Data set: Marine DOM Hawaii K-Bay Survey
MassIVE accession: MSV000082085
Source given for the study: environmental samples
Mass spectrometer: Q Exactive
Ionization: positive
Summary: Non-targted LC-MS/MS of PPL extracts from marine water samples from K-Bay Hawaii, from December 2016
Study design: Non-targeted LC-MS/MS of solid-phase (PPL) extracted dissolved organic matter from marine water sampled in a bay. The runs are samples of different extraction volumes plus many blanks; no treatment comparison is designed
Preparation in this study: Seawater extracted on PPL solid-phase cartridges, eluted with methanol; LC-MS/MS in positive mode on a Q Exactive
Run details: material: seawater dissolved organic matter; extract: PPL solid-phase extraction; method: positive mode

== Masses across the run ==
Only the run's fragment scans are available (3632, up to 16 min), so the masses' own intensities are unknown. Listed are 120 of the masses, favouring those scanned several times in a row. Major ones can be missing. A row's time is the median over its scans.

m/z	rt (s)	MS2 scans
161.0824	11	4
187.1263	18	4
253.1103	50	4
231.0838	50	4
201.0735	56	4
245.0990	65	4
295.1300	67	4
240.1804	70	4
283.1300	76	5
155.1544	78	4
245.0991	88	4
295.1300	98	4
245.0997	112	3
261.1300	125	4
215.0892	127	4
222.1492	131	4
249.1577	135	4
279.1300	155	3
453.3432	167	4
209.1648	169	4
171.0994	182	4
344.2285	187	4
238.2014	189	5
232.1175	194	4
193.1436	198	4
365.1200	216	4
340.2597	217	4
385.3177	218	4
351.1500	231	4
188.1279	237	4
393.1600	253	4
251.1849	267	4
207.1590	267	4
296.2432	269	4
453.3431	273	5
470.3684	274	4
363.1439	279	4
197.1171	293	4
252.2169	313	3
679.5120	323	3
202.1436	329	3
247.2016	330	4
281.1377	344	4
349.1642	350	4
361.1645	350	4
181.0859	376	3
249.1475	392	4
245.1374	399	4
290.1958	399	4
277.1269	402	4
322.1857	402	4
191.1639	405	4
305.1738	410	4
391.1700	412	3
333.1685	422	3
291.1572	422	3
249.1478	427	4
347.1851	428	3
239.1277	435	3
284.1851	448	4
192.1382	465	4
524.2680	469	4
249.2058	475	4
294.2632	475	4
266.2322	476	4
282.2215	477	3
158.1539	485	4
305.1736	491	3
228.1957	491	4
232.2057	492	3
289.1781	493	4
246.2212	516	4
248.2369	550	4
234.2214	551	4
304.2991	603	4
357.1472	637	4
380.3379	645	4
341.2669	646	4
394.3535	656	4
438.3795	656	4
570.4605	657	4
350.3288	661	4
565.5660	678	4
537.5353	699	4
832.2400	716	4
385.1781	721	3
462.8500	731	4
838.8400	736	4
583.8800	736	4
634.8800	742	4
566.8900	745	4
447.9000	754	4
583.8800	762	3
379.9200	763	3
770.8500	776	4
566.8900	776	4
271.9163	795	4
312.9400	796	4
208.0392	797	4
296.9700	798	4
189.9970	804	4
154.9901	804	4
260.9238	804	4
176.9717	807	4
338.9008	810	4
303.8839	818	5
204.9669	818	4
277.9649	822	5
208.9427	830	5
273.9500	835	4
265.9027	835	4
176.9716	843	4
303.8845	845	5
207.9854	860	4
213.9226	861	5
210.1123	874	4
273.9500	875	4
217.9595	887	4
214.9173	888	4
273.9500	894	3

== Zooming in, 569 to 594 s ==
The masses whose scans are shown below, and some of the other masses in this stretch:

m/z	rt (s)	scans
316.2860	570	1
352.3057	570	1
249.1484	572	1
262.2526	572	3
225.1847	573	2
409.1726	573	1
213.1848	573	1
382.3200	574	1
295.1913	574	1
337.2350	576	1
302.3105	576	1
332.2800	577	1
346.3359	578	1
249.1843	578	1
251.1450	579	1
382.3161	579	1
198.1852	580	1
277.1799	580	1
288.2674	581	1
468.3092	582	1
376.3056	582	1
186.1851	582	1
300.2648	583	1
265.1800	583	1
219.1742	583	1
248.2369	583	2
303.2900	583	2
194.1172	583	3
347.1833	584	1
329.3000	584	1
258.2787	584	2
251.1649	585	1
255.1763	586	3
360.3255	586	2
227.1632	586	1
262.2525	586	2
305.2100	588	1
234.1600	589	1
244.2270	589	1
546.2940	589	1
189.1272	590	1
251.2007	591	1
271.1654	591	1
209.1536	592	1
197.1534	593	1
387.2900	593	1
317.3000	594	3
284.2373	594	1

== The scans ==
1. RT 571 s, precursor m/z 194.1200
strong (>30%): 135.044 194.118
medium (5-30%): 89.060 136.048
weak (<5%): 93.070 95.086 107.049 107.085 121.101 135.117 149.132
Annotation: The ion is C11H16NO2+. Confidence 0.91.
Peak formulas, by exact mass: 194.118 C11H16NO2+ precursor | 135.117 C10H15+ | 135.044 C8H7O2+ | 121.101 C9H13+ | 107.085 C8H11+ | 107.049 C7H7O+ | 95.086 C7H11+ | 93.070 C7H9+

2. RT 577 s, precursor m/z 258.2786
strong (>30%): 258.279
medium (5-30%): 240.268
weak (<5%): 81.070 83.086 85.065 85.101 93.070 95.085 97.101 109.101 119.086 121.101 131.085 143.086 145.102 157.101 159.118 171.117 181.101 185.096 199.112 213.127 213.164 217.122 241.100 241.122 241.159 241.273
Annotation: Best ion formula, uncertain: C16H36NO+.

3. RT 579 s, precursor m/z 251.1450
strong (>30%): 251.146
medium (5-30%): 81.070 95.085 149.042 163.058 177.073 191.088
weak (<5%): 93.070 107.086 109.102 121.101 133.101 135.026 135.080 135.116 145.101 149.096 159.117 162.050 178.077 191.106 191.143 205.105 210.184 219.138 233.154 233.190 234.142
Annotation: Ion C15H23OS+, likely [M+H]+ of C15H22OS; structure open. Confidence 0.75.
Peak formulas, by exact mass: 251.146 C15H23OS+ precursor | 205.105 C13H17S+ | 191.143 C13H19O+ | 191.088 C12H15S+ | 177.073 C11H13S+ | 163.058 C10H11S+ | 159.117 C12H15+ | 149.096 C10H13O+ | 149.042 C9H9S+ | 145.101 C11H13+ | 135.116 C10H15+ | 135.080 C9H11O+ | 135.026 C8H7S+ | 133.101 C10H13+ | 121.101 C9H13+ | 109.102 C8H13+ | 107.086 C8H11+ | 95.085 C7H11+ | 93.070 C7H9+ | 81.070 C6H9+

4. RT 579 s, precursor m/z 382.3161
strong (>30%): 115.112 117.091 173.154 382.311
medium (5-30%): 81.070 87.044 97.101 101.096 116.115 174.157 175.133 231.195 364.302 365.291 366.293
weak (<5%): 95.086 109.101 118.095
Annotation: Mass differences fit NH3 to 365.291. Low-mass fragments fit 97.101 C7H13+, 87.044 C4H7O2+, 81.070 C6H9+.

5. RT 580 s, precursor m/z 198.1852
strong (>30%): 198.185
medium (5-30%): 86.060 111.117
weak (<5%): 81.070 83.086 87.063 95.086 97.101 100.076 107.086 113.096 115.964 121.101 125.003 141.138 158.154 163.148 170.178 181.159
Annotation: Ion C12H24NO+, likely [M+H]+ of C12H23NO; structure open. Confidence 0.87.
Peak formulas, by exact mass: 198.185 C12H24NO+ precursor | 181.159 C12H21O+ | 163.148 C12H19+ | 158.154 C9H20NO+ | 121.101 C9H13+ | 113.096 C7H13O+ | 111.117 C8H15+ | 107.086 C8H11+ | 100.076 C5H10NO+ | 97.101 C7H13+ | 95.086 C7H11+ | 86.060 C4H8NO+ | 83.086 C6H11+ | 81.070 C6H9+

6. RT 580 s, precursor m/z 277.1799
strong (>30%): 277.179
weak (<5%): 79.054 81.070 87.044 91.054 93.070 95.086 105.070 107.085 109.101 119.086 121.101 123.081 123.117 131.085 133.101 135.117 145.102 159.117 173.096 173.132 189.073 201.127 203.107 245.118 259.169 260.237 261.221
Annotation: The ion is C17H25O3+. Confidence 0.96.
Peak formulas, by exact mass: 277.179 C17H25O3+ precursor | 259.169 C17H23O2+ | 203.107 C13H15O2+ | 201.127 C14H17O+ | 173.132 C13H17+ | 173.096 C12H13O+ | 159.117 C12H15+ | 145.102 C11H13+ | 135.117 C10H15+ | 133.101 C10H13+ | 131.085 C10H11+ | 123.117 C9H15+ | 123.081 C8H11O+ | 121.101 C9H13+ | 119.086 C9H11+ | 109.101 C8H13+ | 107.085 C8H11+ | 105.070 C8H9+ | 95.086 C7H11+ | 93.070 C7H9+ | 91.054 C7H7+ | 87.044 C4H7O2+ | 81.070 C6H9+ | 79.054 C6H7+

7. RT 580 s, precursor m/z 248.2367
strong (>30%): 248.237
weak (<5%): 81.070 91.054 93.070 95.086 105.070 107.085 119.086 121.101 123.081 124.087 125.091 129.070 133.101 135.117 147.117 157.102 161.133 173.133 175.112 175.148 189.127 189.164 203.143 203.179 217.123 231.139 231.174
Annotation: The ion is C17H30N+. This scan alone may not settle the call.

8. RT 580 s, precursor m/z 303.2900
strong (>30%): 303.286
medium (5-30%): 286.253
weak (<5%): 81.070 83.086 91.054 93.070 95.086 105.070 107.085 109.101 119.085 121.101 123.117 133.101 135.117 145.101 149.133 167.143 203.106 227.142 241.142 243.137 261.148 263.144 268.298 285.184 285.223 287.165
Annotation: Low-mass fragments fit 95.086 C7H11+, 93.070 C7H9+, 91.054 C7H7+, 83.086 C6H11+, 81.070 C6H9+.

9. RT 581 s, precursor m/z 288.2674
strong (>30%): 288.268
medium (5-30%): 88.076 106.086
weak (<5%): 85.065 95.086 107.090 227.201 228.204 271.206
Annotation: Low-mass fragments fit 88.076 C4H10NO+.

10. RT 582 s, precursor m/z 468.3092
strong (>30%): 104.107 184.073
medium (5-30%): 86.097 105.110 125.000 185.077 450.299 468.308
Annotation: Lipid: LPC 14:0 (C22H46NO7P, [M+H]+).
Peak formulas, by exact mass: 468.308 C22H47NO7P+ precursor | 450.299 C22H45NO6P+ | 184.073 C5H15NO4P+ | 125.000 C2H6O4P+ | 104.107 C5H14NO+ | 86.097 C5H12N+

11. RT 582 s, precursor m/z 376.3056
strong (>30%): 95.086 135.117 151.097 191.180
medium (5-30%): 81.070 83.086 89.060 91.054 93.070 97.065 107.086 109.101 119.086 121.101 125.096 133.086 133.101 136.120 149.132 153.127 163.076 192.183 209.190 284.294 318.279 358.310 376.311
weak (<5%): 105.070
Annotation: Ion C20H42NO5+, likely [M+NH4]+ of C20H38O5; structure open. Confidence 0.88.
Peak formulas, by exact mass: 284.294 C18H38NO+ | 191.180 C14H23+ | 163.076 C10H11O2+ | 153.127 C10H17O+ | 151.097 C6H15O4+ | 149.132 C11H17+ | 135.117 C10H15+ | 133.101 C10H13+ | 125.096 C8H13O+ | 121.101 C9H13+ | 119.086 C9H11+ | 109.101 C8H13+ | 107.086 C8H11+ | 105.070 C8H9+ | 97.065 C6H9O+ | 95.086 C7H11+ | 93.070 C7H9+ | 91.054 C7H7+ | 83.086 C6H11+ | 81.070 C6H9+

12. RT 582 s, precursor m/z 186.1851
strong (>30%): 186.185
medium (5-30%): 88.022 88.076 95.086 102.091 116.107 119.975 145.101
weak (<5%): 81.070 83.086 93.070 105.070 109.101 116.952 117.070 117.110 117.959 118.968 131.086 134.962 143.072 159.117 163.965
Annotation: Ion C11H24NO+, likely [M+H]+ of C11H23NO; structure open. Confidence 0.89.
Peak formulas, by exact mass: 186.185 C11H24NO+ precursor | 116.107 C6H14NO+ | 109.101 C8H13+ | 102.091 C5H12NO+ | 95.086 C7H11+ | 93.070 C7H9+ | 88.076 C4H10NO+ | 83.086 C6H11+ | 81.070 C6H9+

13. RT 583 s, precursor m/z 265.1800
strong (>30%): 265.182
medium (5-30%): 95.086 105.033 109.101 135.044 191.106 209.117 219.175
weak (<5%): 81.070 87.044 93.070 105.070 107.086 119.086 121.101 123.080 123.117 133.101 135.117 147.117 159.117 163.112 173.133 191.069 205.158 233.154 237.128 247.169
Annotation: The ion is C16H25O3+. Confidence 1.00.
Peak formulas, by exact mass: 265.182 C16H25O3+ precursor | 247.169 C16H23O2+ | 233.154 C15H21O2+ | 219.175 C15H23O+ | 209.117 C12H17O3+ | 205.158 C14H21O+ | 191.106 C12H15O2+ | 173.133 C13H17+ | 163.112 C11H15O+ | 159.117 C12H15+ | 147.117 C11H15+ | 135.117 C10H15+ | 135.044 C8H7O2+ | 133.101 C10H13+ | 123.117 C9H15+ | 123.080 C8H11O+ | 121.101 C9H13+ | 119.086 C9H11+ | 109.101 C8H13+ | 107.086 C8H11+ | 105.070 C8H9+ | 105.033 C7H5O+ | 95.086 C7H11+ | 93.070 C7H9+ | 87.044 C4H7O2+ | 81.070 C6H9+

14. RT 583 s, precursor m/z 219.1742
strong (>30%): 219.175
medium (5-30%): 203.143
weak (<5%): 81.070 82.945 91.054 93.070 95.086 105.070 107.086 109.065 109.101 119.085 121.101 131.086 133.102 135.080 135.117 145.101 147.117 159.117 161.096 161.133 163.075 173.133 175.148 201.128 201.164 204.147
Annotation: The ion is C15H23O+. This scan alone may not settle the call. Confidence 0.98.
Peak formulas, by exact mass: 219.175 C15H23O+ precursor | 203.143 C14H19O+ | 201.164 C15H21+ | 175.148 C13H19+ | 173.133 C13H17+ | 161.133 C12H17+ | 161.096 C11H13O+ | 159.117 C12H15+ | 147.117 C11H15+ | 145.101 C11H13+ | 135.117 C10H15+ | 135.080 C9H11O+ | 133.102 C10H13+ | 131.086 C10H11+ | 121.101 C9H13+ | 119.085 C9H11+ | 109.101 C8H13+ | 109.065 C7H9O+ | 107.086 C8H11+ | 105.070 C8H9+ | 95.086 C7H11+ | 93.070 C7H9+ | 91.054 C7H7+ | 81.070 C6H9+

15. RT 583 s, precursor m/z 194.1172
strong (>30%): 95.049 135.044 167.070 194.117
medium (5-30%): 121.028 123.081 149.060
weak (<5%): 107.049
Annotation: The ion is C11H16NO2+. Confidence 0.92.
Peak formulas, by exact mass: 194.117 C11H16NO2+ precursor | 149.060 C9H9O2+ | 135.044 C8H7O2+ | 123.081 C8H11O+ | 121.028 C7H5O2+ | 107.049 C7H7O+ | 95.049 C6H7O+

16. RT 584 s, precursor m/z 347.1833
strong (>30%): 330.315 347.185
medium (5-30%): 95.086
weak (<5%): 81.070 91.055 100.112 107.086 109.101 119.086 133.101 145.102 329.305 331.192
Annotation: Low-mass fragments fit 119.086 C9H11+, 109.101 C8H13+, 107.086 C8H11+, 95.086 C7H11+, 81.070 C6H9+.

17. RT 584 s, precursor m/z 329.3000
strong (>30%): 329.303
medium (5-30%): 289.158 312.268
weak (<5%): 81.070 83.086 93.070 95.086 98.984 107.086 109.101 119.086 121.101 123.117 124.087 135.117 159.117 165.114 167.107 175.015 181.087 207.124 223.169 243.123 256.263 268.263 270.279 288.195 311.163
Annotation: Low-mass fragments fit 123.117 C9H15+, 121.101 C9H13+, 119.086 C9H11+, 109.101 C8H13+, 107.086 C8H11+, 95.086 C7H11+, 93.070 C7H9+, 83.086 C6H11+, 81.070 C6H9+.

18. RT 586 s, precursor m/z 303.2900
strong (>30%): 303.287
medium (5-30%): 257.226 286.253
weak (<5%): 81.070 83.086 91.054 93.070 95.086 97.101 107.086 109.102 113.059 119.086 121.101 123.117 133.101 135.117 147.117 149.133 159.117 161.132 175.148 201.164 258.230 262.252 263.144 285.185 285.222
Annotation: Low-mass fragments fit 97.101 C7H13+, 95.086 C7H11+, 93.070 C7H9+, 91.054 C7H7+, 83.086 C6H11+, 81.070 C6H9+.

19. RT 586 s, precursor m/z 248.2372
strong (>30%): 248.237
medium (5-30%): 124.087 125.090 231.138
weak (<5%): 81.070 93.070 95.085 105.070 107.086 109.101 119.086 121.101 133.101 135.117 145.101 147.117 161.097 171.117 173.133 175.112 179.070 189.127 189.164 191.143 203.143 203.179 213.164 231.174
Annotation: Best ion formula, uncertain: C17H30N+.

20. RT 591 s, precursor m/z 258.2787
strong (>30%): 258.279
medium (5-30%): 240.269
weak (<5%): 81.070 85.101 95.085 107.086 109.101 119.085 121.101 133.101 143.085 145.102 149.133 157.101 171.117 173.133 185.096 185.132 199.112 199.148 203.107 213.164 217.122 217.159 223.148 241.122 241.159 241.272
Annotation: Ion C16H36NO+, likely [M+H]+ of C16H35NO; structure open.

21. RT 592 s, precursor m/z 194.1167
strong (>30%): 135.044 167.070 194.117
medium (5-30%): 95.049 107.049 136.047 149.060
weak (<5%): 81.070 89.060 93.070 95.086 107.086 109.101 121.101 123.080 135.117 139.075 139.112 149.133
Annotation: Best ion formula, uncertain: C11H16NO2+. Confidence 0.87.
Peak formulas, by exact mass: 194.117 C11H16NO2+ precursor | 149.060 C9H9O2+ | 139.112 C9H15O+ | 139.075 C8H11O2+ | 135.117 C10H15+ | 135.044 C8H7O2+ | 123.080 C8H11O+ | 121.101 C9H13+ | 109.101 C8H13+ | 107.086 C8H11+ | 107.049 C7H7O+ | 95.086 C7H11+ | 95.049 C6H7O+ | 93.070 C7H9+ | 81.070 C6H9+

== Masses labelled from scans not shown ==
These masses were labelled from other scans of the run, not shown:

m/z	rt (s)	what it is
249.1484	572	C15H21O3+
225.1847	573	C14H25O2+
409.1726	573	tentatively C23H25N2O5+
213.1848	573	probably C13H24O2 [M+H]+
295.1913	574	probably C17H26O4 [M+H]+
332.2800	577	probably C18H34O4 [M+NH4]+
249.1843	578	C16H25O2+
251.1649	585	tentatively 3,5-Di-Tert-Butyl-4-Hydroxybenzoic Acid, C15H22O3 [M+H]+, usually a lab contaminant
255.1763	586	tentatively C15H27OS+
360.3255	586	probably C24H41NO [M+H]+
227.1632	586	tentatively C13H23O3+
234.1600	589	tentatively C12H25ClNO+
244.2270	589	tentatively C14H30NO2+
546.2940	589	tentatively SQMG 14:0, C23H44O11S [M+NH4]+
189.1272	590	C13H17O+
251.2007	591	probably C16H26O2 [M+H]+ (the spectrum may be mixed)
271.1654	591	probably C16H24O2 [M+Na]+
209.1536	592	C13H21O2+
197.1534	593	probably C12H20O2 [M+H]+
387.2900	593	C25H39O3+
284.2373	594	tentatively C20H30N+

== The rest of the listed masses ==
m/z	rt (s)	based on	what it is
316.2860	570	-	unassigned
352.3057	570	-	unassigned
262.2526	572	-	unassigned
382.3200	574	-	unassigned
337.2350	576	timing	probably [M+Na]+ of the molecule that gives 332.2800 (C18H34O4)
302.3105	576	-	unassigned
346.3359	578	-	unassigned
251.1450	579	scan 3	probably C15H22OS [M+H]+
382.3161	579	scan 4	unassigned
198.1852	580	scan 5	probably C12H23NO [M+H]+
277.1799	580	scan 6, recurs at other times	C17H25O3+ (perhaps background, or a peak's tail)
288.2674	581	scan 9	unassigned
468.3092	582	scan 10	LPC 14:0, C22H46NO7P [M+H]+
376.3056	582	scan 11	probably C20H38O5 [M+NH4]+
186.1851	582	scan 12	probably C11H23NO [M+H]+
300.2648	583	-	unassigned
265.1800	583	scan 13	C16H25O3+
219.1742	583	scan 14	probably C15H23O+
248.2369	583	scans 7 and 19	probably C17H30N+
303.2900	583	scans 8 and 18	unassigned
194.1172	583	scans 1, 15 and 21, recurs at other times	C11H16NO2+ (perhaps background, or a peak's tail)
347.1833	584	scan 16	unassigned
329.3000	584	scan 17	unassigned
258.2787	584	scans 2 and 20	probably C16H35NO [M+H]+
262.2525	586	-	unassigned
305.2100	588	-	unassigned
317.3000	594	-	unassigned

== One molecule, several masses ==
- At 577 s, 2 masses probably come from one molecule, C18H34O4: 332.2800 [M+NH4]+ and 337.2350 [M+Na]+.